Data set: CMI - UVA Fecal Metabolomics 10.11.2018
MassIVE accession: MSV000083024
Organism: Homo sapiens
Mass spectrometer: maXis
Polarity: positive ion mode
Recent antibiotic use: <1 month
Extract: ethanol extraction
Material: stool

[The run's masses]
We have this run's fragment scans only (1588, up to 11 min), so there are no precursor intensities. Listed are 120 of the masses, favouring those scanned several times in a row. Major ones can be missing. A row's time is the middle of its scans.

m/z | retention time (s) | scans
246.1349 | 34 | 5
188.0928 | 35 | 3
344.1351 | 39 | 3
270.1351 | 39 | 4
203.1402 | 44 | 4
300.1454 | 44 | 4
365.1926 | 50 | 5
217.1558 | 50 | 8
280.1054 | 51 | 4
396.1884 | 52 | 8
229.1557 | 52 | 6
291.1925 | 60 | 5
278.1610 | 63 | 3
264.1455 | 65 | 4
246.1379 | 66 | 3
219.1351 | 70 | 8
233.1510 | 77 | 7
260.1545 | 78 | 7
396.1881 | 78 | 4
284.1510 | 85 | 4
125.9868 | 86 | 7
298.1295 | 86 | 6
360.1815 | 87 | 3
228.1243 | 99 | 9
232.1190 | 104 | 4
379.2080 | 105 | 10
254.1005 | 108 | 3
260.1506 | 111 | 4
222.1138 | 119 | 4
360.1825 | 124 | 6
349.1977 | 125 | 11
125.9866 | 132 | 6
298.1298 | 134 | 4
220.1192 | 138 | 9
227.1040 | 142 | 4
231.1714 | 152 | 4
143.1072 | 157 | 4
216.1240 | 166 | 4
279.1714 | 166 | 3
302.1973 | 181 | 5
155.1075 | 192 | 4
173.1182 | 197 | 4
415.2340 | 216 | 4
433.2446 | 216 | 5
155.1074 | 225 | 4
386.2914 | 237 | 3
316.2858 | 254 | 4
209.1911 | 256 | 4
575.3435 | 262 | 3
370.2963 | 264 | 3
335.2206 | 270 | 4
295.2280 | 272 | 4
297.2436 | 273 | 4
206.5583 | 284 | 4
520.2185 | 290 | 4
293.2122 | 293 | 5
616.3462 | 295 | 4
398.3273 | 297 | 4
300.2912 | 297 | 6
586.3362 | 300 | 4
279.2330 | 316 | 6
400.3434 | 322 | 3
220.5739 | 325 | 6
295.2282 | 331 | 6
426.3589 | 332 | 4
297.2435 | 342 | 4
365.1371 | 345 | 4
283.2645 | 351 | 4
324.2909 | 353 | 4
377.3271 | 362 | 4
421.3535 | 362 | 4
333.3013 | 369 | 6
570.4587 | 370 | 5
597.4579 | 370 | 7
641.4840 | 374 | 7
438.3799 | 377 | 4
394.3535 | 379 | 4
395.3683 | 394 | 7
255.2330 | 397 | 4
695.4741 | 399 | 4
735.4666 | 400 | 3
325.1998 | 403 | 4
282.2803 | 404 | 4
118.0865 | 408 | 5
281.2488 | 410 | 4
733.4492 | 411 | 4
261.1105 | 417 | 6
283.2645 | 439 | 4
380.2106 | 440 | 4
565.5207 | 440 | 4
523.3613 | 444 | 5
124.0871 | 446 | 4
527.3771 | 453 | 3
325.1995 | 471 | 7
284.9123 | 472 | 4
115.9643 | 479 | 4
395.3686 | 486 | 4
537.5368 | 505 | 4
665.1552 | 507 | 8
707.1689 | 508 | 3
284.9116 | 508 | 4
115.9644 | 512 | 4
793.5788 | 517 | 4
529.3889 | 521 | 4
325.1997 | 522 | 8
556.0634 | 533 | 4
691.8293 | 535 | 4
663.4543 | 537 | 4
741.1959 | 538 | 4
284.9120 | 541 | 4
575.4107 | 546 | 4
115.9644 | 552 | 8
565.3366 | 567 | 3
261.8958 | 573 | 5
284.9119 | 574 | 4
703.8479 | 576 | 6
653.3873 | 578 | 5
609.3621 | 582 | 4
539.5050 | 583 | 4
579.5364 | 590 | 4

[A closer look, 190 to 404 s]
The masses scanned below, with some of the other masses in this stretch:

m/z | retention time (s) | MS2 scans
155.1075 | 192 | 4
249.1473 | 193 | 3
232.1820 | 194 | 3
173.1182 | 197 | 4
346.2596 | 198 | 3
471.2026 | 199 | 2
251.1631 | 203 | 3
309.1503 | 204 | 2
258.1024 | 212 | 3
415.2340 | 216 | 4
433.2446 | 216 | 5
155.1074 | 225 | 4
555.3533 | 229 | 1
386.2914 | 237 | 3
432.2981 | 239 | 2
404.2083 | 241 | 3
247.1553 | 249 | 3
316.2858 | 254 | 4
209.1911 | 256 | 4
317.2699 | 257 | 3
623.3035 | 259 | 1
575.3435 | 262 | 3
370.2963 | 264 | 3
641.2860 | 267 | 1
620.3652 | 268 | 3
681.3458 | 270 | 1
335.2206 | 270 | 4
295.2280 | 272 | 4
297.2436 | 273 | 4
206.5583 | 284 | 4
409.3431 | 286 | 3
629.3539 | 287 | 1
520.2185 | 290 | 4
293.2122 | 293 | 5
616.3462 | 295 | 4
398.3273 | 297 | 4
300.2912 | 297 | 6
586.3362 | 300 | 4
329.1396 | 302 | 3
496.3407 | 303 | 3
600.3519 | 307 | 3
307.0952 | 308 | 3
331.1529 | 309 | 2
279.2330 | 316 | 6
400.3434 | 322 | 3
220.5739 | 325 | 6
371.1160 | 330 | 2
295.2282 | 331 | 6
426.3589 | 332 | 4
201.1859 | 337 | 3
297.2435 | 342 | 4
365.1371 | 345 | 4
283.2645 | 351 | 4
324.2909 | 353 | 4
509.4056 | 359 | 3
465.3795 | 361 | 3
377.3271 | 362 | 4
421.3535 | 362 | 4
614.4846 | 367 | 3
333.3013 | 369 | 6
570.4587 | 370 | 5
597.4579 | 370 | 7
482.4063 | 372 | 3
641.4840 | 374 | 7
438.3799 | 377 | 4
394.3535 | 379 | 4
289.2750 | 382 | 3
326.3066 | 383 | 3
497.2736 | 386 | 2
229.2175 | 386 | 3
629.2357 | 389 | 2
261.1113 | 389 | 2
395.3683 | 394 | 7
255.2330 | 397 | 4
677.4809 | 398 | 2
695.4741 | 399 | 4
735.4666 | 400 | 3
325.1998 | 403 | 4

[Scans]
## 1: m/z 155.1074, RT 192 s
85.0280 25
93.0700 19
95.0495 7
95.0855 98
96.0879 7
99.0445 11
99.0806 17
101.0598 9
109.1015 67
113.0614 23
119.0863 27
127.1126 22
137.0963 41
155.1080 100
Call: The ion is C9H15O2+.
Peaks:
- 85.0280 C4H5O2+ (loss of C5H10)
- 93.0700 C7H9+ (loss of C2H6O2)
- 95.0495 C6H7O+ (loss of C3H8O)
- 95.0855 C7H11+ (loss of C2H4O2)
- 99.0445 C5H7O2+ (loss of C4H8)
- 99.0806 C6H11O+ (loss of C3H4O)
- 101.0598 C5H9O2+ (loss of C4H6)
- 109.1015 C8H13+ (loss of CH2O2)
- 119.0863 C9H11+ (loss of 2 H2O)
- 127.1126 C8H15O+ (loss of CO)
- 137.0963 C9H13O+ (loss of H2O)
- 155.1080 C9H15O2+ (precursor)

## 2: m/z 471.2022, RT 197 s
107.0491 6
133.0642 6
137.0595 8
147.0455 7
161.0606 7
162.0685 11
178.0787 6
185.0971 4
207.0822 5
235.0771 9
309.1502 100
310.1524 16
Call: Tentative composition C26H31O8+.
Peaks:
- 107.0491 C7H7O+
- 133.0642 C9H9O+
- 137.0595 C8H9O2+
- 161.0606 C10H9O2+
- 162.0685 C10H10O2+•
- 185.0971 C13H13O+
- 235.0771 C16H11O2+
- 309.1502 C20H21O3+

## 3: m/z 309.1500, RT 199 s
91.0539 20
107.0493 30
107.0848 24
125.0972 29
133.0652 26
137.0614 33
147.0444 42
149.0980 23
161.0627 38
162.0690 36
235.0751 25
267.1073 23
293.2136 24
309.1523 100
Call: Low-mass fragments fit 125.0972 C8H13O+, 91.0539 C7H7+. Commonly read as 91.0539 (benzyl or tropylium), though other structures fit.

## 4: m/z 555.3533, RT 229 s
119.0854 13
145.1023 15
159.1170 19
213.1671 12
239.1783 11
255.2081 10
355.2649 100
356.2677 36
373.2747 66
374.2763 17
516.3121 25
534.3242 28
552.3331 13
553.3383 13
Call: Tentative composition C30H51O9+.

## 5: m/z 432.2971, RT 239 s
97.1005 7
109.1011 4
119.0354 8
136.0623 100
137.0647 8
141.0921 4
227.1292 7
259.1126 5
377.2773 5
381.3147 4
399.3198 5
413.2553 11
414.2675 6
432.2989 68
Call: C23H38N5O3+; most likely C23H37N5O3 as [M+H]+. No structure assigned. This scan alone may not settle the call.
Possible structures for C23H37N5O3 [M+H]+ (probability):
- O=C(O)CCCCCCCCCCCCCCCCC(=O)Nc1ncnc2nc[nH]c12 (in silico), p=0.08
- 9-(6-aminopurin-9-yl)-8-oxooctadecanoic acid, CCCCCCCCCC(C(=O)CCCCCCC(=O)O)n1cnc2c(N)ncnc21, p=0.04
- CCCCCCCCCCCCC(=O)Nc1ncnc2c1ncn2C1CCC(CO)O1, p=0.04
- 10-(6-aminopurin-9-yl)-8-oxooctadecanoic acid, CCCCCCCCC(CC(=O)CCCCCCC(=O)O)n1cnc2c(N)ncnc21, p=0.03
- other, p=0.81
Peaks:
- 97.1005 C7H13+
- 109.1011 C8H13+
- 119.0354 C5H3N4+
- 136.0623 C5H6N5+
- 141.0921 C8H13O2+
- 227.1292 C13H15N4+
- 432.2989 C23H38N5O3+ (precursor)

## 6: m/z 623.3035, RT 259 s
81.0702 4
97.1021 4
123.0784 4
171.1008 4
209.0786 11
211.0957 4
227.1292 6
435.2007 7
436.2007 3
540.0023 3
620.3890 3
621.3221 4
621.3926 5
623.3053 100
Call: Low-mass fragments fit 97.1021 C7H13+, 81.0702 C6H9+.

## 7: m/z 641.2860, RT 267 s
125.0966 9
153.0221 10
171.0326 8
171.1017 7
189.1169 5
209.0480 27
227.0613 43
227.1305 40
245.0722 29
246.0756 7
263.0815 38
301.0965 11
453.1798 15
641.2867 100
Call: Low-mass fragments fit 125.0966 C8H13O+.

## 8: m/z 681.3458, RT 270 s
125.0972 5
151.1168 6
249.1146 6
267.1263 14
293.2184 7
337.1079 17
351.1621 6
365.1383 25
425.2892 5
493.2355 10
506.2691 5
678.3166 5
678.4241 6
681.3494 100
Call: Low-mass fragments fit 125.0972 C8H13O+.

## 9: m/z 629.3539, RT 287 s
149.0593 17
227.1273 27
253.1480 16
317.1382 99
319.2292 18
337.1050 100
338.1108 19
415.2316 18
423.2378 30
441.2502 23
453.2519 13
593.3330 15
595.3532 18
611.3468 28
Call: Mass differences fit 2 H2O to 593.3330. Candidate ion formulas, none certain: C31H50N4NaO8+ 0.11.

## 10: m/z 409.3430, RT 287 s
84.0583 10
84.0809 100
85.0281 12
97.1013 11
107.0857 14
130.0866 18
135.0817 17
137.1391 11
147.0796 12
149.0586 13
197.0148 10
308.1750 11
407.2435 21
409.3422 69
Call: A weak lead: FA 18:2 amide of lysine, C24H44N2O3, [M+H]+.
Peaks:
- 84.0809 C5H10N+
- 85.0281 C4H5O2+
- 97.1013 C7H13+
- 107.0857 C8H11+
- 130.0866 C6H12NO2+
- 135.0817 C9H11O+
- 409.3422 C24H45N2O3+ (precursor)

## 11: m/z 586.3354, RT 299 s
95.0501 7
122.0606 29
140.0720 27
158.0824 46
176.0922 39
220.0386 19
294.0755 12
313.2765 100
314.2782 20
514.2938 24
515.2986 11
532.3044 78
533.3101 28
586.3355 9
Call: C26H53NO11P+; most likely C26H52NO11P as [M+H]+. No structure assigned. Likely class: Glycerophospholipids.
Peaks:
- 95.0501 C6H7O+
- 122.0606 C7H8NO+
- 158.0824 C7H12NO3+
- 176.0922 C7H14NO4+
- 220.0386 C7H11NO5P+
- 313.2765 C22H35N+•
- 514.2938 C26H45NO7P+
- 532.3044 C26H47NO8P+ (loss of 3 H2O)
- 586.3355 C26H53NO11P+ (precursor)

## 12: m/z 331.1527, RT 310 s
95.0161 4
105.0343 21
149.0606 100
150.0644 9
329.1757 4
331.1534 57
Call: Tentative composition C17H24NaO5+. This scan alone may not settle the call.
Peaks:
- 105.0343 C7H5O+
- 149.0606 C9H9O2+
- 331.1534 C17H24NaO5+ (precursor)

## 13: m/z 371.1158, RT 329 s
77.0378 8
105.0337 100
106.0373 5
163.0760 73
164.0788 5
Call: Candidate ion formulas, none certain: C19H20N2O4P+ 0.12.

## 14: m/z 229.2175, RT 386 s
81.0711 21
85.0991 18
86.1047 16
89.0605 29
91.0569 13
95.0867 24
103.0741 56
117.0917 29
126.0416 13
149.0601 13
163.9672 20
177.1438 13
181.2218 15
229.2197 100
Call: Low-mass fragments fit 117.0917 C6H13O2+, 89.0605 C4H9O2+. Commonly read as 89.0605 (polyethylene glycol unit), though other structures fit.

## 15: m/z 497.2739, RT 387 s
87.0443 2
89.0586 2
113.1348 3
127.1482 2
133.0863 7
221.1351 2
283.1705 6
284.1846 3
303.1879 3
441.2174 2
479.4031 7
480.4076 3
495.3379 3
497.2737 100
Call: The ion is C24H42NaO9+. Another ion of the same compound would help confirm this.

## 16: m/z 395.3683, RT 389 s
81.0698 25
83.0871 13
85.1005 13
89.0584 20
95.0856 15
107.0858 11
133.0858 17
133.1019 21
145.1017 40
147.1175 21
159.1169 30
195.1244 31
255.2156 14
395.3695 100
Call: The ion is C29H47+. This scan alone may not settle the call.
Possible structures (probability):
- CC=C(CCC(C)C1CCC2C3CC=C4C=CCCC4(C)C3CCC12C)C(C)C as [M+H]+, p=0.11
- Ikshusterol, CCC(CCC(C)C1CCC2C3C(O)C=C4CC(O)CCC4(C)C3CCC12C)C(C)C as [M+H-2H2O]+, p=0.11
- CCC(C=CC(C)C1CCC2C3CC=C4CC=CCC4(C)C3CCC12C)C(C)C as [M+H]+, p=0.08
- CCC(C=CC(C)C1CCC2C3CC=C4C=CCCC4(C)C3CCC12C)C(C)C as [M+H]+, p=0.07
- other, p=0.63
Peaks:
- 81.0698 C6H9+
- 85.1005 C6H13+
- 95.0856 C7H11+
- 107.0858 C8H11+
- 133.1019 C10H13+
- 145.1017 C11H13+
- 147.1175 C11H15+
- 159.1169 C12H15+
- 395.3695 C29H47+ (precursor)

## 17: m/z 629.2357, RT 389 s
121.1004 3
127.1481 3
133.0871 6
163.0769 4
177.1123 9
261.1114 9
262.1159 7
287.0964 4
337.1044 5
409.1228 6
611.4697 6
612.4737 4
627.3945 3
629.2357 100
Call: Low-mass fragments fit 127.1481 C9H19+.

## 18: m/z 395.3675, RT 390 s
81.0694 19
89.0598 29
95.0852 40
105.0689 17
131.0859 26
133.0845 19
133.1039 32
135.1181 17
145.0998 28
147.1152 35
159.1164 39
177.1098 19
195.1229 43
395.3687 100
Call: The ion is C29H47+. This scan alone may not settle the call.

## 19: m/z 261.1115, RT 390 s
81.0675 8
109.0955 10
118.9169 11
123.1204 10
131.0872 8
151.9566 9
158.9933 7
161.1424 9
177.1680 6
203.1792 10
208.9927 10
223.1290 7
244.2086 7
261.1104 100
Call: Tentative composition C13H18NaO4+. This scan alone may not settle the call.

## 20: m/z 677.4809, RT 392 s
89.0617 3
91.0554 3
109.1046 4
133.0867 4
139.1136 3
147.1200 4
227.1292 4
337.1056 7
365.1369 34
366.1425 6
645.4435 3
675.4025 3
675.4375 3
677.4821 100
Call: Low-mass fragments fit 133.0867 C6H13O3+.

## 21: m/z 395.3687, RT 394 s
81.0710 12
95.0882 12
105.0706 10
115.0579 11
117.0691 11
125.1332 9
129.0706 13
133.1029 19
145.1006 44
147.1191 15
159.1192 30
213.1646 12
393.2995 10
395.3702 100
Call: Tentative composition C29H47+.

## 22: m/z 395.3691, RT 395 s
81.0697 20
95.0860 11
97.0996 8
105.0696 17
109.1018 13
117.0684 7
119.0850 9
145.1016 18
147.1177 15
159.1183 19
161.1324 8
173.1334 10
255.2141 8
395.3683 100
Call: C29H47+; most likely C29H50O2 as [M+H-2H2O]+. No structure assigned. Likely class: Steroids and steroid derivatives.
Peaks:
- 81.0697 C6H9+
- 95.0860 C7H11+
- 105.0696 C8H9+
- 109.1018 C8H13+
- 119.0850 C9H11+
- 145.1016 C11H13+
- 147.1177 C11H15+
- 161.1324 C12H17+
- 173.1334 C13H17+
- 395.3683 C29H47+ (precursor)

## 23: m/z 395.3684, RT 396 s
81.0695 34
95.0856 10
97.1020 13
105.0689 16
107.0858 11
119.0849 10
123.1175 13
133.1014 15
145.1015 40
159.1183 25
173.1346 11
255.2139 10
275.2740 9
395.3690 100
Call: Tentative composition C29H47+. Likely class: Steroids and steroid derivatives.
Possible structures (probability):
- Ikshusterol, CCC(CCC(C)C1CCC2C3C(O)C=C4CC(O)CCC4(C)C3CCC12C)C(C)C as [M+H-2H2O]+, p=0.19
- Stigmast-4-ene-3,6-diol, CCC(CCC(C)C1CCC2C3CC(O)C4=CC(O)CCC4(C)C3CCC12C)C(C)C as [M+H-2H2O]+, p=0.04
- CCC(CCC(C)C1CCC2C3C=CC4=CC=CCC4(C)C3CCC12C)C(C)C as [M+H]+, p=0.04
- other, p=0.73
Peaks:
- 81.0695 C6H9+
- 95.0856 C7H11+
- 97.1020 C7H13+
- 107.0858 C8H11+
- 119.0849 C9H11+
- 123.1175 C9H15+
- 133.1014 C10H13+
- 145.1015 C11H13+
- 275.2740 C20H35+
- 395.3690 C29H47+ (precursor)

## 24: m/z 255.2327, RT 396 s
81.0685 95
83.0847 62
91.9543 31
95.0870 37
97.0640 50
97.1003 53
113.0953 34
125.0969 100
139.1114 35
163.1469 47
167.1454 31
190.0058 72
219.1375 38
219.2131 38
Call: The ion is C16H31O2+.

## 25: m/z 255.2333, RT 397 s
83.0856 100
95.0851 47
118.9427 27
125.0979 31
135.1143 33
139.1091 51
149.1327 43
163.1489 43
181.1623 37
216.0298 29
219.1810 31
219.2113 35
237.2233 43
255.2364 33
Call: The ion is C16H31O2+. Some main peaks are unassigned, so the spectrum may be mixed.

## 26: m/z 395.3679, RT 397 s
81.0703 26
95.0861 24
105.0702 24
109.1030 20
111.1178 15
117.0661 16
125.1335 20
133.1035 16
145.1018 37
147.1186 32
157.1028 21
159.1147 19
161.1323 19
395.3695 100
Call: Tentative composition C29H47+.

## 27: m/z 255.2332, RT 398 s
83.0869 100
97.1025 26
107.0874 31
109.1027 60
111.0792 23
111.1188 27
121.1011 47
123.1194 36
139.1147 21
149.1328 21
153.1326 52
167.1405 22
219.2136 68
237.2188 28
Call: The ion is C16H31O2+. Some main peaks are unassigned, so the spectrum may be mixed.

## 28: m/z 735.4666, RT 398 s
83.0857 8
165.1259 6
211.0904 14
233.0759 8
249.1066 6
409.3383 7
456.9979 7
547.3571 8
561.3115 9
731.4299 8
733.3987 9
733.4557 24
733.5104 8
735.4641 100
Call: Low-mass fragments fit 83.0857 C6H11+.

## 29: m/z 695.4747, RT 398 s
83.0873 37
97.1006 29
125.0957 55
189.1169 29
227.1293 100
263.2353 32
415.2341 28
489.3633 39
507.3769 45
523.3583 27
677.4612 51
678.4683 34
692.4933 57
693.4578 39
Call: No annotation.

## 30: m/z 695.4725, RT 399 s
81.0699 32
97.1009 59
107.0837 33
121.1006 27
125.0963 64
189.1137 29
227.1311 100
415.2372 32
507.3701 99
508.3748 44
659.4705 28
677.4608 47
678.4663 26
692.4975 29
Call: Mass differences fit H2O to 677.4608. Low-mass fragments fit 97.1009 C7H13+, 81.0699 C6H9+.

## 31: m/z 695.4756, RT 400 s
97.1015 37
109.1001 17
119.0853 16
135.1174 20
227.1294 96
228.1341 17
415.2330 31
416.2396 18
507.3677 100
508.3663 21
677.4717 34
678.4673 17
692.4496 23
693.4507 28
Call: Tentative composition C39H67O10+.

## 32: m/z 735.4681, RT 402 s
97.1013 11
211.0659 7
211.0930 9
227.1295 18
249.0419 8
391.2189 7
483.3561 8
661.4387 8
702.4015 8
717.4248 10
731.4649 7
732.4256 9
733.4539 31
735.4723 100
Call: Low-mass fragments fit 97.1013 C7H13+.

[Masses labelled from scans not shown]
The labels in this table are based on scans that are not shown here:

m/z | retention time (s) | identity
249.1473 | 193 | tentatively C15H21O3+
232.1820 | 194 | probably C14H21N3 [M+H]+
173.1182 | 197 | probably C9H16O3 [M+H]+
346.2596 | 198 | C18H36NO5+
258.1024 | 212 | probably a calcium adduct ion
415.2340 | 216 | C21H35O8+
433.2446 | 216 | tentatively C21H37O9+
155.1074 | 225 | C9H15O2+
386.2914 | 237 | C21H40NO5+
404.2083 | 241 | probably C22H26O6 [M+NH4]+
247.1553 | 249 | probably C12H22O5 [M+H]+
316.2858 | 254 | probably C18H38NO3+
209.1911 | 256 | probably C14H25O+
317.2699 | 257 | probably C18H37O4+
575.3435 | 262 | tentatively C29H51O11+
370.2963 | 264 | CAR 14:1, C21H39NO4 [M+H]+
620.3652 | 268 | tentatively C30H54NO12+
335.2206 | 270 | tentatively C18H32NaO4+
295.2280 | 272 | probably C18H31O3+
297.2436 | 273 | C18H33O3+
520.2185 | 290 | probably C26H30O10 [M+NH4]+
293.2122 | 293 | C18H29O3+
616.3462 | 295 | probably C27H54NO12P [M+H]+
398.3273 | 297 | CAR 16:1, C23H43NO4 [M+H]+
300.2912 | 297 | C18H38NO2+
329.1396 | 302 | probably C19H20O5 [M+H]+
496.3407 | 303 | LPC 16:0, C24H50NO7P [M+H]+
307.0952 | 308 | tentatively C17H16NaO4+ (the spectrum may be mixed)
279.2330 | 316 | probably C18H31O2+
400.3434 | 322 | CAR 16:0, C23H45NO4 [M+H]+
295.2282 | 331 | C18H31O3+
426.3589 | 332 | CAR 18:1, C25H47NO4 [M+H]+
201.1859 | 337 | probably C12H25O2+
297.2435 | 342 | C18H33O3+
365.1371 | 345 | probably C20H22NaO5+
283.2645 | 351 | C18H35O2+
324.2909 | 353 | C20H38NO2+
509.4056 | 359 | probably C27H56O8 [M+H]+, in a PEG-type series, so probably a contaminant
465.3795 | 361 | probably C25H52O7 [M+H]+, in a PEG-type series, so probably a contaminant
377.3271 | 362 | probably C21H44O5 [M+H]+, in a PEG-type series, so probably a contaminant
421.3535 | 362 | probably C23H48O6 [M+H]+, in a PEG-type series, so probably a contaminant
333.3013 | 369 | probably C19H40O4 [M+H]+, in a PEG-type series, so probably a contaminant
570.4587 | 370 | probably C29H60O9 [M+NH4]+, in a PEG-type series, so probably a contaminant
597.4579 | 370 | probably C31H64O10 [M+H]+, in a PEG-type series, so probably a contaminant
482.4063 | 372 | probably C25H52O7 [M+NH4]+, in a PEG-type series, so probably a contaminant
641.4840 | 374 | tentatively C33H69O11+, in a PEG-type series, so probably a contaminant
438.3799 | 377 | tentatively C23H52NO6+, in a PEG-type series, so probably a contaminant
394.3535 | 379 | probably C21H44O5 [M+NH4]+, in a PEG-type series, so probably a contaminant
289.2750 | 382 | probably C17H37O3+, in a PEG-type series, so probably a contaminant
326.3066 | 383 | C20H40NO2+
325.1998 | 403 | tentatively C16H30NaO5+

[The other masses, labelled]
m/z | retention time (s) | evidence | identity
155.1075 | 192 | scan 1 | C9H15O2+
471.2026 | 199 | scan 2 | tentatively C26H31O8+
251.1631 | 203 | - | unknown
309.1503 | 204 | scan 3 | unknown
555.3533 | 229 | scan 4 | tentatively C30H51O9+
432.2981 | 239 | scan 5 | probably C23H37N5O3 [M+H]+
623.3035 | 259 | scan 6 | unknown
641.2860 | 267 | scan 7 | unknown
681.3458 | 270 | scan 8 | unknown
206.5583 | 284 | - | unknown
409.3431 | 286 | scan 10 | tentatively FA 18:2 amide of lysine, C24H44N2O3 [M+H]+
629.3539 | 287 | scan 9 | unknown
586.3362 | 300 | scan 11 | probably C26H52NO11P [M+H]+
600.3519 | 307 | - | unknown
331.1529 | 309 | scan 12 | tentatively C17H24NaO5+
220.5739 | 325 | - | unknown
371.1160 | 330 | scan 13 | unknown
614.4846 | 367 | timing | probably [M+NH4]+ of the molecule that gives 597.4579 (C31H64O10), in a PEG-type series, so probably a contaminant
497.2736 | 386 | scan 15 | probably C24H42NaO9+
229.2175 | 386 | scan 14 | unknown
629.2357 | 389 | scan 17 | unknown
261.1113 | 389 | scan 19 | tentatively C13H18NaO4+
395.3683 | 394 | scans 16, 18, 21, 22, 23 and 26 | probably C29H50O2 [M+H-2H2O]+
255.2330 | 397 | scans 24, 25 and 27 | probably C16H31O2+
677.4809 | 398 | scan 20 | unknown
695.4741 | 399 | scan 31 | tentatively C39H67O10+
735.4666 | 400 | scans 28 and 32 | unknown

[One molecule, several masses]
- At 370 s, 2 masses probably come from one molecule, C31H64O10, in a PEG-type series, so probably a contaminant: 597.4579 [M+H]+ and 614.4846 [M+NH4]+.